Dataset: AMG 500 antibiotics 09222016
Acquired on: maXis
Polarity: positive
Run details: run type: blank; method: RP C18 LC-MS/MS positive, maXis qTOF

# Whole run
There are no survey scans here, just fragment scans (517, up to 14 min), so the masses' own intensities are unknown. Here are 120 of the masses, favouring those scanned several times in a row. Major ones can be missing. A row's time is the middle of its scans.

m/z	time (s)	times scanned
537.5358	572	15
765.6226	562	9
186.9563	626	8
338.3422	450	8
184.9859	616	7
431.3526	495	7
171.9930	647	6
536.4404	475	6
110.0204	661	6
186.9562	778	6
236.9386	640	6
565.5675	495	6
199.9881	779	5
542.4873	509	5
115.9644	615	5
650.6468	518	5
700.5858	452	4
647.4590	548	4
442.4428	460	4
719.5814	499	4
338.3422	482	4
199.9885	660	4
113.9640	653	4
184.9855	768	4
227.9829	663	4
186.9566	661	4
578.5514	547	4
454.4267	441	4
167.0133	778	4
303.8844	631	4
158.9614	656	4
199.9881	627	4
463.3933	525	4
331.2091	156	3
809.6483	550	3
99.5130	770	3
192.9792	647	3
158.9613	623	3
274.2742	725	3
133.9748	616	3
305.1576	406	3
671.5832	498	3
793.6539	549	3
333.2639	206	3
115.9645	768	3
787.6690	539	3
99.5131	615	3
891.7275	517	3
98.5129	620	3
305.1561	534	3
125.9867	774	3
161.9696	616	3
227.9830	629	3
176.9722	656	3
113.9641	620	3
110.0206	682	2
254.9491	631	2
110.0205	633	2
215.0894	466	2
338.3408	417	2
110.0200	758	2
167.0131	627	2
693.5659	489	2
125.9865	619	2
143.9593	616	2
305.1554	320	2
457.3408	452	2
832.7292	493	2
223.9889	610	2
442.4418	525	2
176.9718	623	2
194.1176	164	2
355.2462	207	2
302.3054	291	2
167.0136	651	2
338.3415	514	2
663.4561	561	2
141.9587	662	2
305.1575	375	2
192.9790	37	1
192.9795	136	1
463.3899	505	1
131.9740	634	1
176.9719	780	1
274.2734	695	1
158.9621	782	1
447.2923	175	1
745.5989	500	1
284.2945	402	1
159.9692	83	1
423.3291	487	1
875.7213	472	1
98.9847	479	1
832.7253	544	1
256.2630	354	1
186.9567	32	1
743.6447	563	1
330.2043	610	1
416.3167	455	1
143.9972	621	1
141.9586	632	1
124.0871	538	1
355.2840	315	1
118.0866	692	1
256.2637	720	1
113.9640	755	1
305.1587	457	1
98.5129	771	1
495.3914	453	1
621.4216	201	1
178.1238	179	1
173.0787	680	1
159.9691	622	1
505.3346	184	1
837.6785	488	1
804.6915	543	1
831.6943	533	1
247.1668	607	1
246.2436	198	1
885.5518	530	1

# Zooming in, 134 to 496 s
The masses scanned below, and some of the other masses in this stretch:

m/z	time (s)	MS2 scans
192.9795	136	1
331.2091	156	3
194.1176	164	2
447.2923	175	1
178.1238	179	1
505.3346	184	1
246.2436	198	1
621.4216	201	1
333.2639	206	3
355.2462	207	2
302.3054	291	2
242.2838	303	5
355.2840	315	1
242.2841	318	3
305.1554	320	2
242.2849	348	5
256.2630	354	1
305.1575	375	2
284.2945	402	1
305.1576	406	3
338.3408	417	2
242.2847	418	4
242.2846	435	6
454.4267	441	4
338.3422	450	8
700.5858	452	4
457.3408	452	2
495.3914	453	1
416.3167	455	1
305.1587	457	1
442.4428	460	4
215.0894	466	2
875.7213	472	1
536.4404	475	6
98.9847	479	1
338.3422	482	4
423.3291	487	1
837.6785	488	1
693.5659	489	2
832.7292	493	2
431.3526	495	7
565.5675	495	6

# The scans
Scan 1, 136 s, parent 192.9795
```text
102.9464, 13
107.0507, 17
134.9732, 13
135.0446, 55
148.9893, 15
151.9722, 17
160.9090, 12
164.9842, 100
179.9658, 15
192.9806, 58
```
Precursor loses CO to 164.9842, CO2 to 148.9893. No formula scored well. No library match.

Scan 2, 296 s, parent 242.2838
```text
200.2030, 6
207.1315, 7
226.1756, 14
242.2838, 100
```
Tentative composition C16H36N+.

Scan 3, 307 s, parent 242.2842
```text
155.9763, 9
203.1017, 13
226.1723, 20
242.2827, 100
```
Composition C16H36N+; not identified further.

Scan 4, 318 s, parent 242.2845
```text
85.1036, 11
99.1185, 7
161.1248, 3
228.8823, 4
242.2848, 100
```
Composition C16H36N+; not identified further. A better scan would help confirm this.

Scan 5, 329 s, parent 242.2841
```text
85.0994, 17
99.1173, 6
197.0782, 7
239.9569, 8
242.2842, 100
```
Composition C16H36N+; not identified further. A better scan would help confirm this.

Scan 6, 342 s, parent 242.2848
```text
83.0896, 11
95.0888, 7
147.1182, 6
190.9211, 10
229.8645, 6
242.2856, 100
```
Tentative composition C16H36N+.

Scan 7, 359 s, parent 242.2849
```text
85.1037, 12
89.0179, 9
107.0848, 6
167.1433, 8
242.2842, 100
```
Composition C16H36N+; not identified further. A better scan would help confirm this.

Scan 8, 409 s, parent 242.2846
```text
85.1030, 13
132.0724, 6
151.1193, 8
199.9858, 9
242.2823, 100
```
Tentative composition C16H36N+.

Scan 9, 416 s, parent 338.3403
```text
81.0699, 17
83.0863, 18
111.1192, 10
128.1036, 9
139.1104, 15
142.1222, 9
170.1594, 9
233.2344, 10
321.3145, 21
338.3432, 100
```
Tentative composition C22H44NO+.

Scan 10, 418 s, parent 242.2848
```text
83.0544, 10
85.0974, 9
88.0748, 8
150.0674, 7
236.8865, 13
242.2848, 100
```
Tentative composition C16H36N+.

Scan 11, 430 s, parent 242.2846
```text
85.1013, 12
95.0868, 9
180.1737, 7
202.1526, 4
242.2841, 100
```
Composition C16H36N+; not identified further. A better scan would help confirm this.

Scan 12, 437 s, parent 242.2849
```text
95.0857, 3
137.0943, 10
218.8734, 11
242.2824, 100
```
Tentative composition C16H36N+. A better scan would help confirm this.

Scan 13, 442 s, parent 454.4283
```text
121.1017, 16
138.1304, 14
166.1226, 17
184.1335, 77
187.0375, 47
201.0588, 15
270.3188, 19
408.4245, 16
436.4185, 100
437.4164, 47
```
Composition C28H56NO3+; not identified further. A better scan would help confirm this.

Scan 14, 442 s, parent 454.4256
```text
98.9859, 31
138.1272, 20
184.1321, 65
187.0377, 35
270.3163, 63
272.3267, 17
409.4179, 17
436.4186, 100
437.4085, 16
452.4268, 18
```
Composition C28H56NO3+; not identified further.

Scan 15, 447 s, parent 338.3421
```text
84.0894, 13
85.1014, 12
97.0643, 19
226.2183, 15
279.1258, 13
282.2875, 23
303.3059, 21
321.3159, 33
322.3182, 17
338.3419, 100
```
Tentatively the lipid FA 22:1 amide (C22H43NO, [M+H]+).

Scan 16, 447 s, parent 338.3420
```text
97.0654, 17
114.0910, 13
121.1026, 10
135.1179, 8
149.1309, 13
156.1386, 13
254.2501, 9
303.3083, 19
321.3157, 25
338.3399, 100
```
Composition C22H44NO+; not identified further. A better scan would help confirm this.

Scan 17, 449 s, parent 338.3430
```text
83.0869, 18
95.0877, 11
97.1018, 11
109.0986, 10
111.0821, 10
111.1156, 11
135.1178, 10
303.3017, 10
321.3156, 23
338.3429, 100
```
Composition C22H44NO+; not identified further. A better scan would help confirm this.

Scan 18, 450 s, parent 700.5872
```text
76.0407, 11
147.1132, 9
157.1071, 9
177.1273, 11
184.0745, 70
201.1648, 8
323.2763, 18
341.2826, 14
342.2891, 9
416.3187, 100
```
No formula scored well. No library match.

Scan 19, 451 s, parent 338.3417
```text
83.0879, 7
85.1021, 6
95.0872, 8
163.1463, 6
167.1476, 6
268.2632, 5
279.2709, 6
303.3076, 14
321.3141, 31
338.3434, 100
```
Composition C22H44NO+; not identified further. A better scan would help confirm this. Confidence 0.98.
Peak assignments:
85.1021 C6H13+
268.2632 C17H34NO+ loss of C5H10
321.3141 C22H41O+ loss of NH3
338.3434 precursor

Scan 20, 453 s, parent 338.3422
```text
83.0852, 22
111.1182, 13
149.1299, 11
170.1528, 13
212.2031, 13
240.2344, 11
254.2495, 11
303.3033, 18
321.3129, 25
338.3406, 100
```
Composition C22H44NO+; not identified further. A better scan would help confirm this.

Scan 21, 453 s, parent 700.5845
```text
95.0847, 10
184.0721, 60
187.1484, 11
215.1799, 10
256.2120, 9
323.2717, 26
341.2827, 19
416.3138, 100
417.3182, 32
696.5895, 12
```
No formula scored well. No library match.

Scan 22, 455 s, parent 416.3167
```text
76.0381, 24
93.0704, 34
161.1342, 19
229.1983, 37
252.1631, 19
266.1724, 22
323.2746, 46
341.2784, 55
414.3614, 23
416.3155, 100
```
Composition C26H42NO3+; not identified further. Some main peaks are unassigned, so the spectrum may be mixed.

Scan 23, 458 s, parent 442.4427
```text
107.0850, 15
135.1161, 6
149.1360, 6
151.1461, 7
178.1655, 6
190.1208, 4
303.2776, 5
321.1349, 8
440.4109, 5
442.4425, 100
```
No formula scored well. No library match.

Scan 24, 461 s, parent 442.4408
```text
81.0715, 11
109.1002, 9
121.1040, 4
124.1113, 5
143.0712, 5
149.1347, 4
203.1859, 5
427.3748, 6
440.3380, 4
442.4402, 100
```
No formula scored well. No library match.

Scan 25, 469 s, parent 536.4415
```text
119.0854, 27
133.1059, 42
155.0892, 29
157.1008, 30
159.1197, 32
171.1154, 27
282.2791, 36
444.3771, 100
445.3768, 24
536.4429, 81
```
Precursor loses C3H9NO2 to 445.3768. No formula scored well. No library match.

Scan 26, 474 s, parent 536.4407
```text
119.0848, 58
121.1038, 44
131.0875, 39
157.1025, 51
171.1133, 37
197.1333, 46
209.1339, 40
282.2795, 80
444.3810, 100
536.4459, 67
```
No formula scored well. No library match.

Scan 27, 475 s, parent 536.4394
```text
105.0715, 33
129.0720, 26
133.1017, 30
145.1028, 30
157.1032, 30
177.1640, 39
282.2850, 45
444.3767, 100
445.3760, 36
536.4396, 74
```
Precursor loses C3H9NO2 to 445.3760. No formula scored well. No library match.

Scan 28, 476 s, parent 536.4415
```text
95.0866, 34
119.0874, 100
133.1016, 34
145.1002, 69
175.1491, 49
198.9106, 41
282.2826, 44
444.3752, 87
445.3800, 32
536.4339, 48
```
No formula scored well. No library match.

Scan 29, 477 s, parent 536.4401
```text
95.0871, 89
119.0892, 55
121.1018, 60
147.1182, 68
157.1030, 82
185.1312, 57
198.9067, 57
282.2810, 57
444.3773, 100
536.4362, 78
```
No formula scored well. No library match.

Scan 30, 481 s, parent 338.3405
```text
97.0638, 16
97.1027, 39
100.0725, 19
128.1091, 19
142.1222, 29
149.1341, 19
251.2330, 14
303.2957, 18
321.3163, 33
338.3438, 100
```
Tentative composition C22H44NO+.

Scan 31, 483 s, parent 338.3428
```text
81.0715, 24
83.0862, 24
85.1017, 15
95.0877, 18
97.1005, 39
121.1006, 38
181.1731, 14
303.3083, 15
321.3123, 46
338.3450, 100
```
No formula scored well. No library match.

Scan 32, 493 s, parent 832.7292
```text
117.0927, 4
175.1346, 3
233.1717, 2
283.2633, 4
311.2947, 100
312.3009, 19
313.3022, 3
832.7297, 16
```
[M+NH4]+ of C48H94O9; a weak lead is CCCCCCCCCCCCCCCCCC(=O)OCCOCCOCCOCCOCCOCCOC(=O)CCCCCCCCCCCCCCCCC or something close to it. Confidence 0.50.
Peak assignments:
283.2633 C18H35O2+
311.2947 C20H39O2+
832.7297 precursor

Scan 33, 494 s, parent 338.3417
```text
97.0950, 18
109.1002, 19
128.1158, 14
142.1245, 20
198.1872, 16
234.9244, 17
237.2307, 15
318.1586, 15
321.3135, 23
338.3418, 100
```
Composition C22H44NO+; not identified further. Some main peaks are unassigned, so the spectrum may be mixed.

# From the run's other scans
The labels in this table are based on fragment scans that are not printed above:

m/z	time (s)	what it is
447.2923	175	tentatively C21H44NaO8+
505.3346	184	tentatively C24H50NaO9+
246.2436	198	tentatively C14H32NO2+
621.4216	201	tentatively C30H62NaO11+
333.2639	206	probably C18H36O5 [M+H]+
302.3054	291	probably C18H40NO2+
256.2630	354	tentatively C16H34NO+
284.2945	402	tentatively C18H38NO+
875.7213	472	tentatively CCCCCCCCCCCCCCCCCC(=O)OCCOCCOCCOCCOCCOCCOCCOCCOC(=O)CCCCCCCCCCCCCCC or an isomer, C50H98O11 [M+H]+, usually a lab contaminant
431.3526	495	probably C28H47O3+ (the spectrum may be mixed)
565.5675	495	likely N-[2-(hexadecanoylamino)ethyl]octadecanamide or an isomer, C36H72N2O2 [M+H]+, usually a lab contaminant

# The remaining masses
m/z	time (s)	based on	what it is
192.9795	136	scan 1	not assigned
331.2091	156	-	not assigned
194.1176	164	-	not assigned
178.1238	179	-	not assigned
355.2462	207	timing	probably [M+Na]+ of the molecule that gives 333.2639 (C18H36O5)
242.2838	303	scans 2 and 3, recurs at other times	tentatively C16H36N+ (perhaps background, or a peak's tail)
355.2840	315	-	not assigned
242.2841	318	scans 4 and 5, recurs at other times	probably C16H36N+ (perhaps background, or a peak's tail)
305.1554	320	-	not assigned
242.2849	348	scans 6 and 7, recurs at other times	tentatively C16H36N+ (perhaps background, or a peak's tail)
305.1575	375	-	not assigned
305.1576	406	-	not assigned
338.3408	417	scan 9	tentatively C22H44NO+
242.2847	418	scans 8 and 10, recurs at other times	tentatively C16H36N+ (perhaps background, or a peak's tail)
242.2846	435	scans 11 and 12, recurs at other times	probably C16H36N+ (perhaps background, or a peak's tail)
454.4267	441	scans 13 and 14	probably C28H56NO3+
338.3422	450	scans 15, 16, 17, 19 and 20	tentatively FA 22:1 amide, C22H43NO [M+H]+, usually a lab contaminant
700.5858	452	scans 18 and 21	not assigned
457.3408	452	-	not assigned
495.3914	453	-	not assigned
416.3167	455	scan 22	probably C26H42NO3+ (the spectrum may be mixed)
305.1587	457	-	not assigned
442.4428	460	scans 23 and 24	not assigned
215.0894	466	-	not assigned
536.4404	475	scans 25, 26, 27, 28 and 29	not assigned
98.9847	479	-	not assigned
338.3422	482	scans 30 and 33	tentatively C22H44NO+
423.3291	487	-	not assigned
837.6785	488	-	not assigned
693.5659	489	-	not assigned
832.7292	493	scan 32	tentatively CCCCCCCCCCCCCCCCCC(=O)OCCOCCOCCOCCOCCOCCOC(=O)CCCCCCCCCCCCCCCCC or an isomer, C48H94O9 [M+NH4]+, usually a lab contaminant

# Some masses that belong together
- At 206 s, 2 masses probably come from one molecule, C18H36O5: 333.2639 [M+H]+ and 355.2462 [M+Na]+.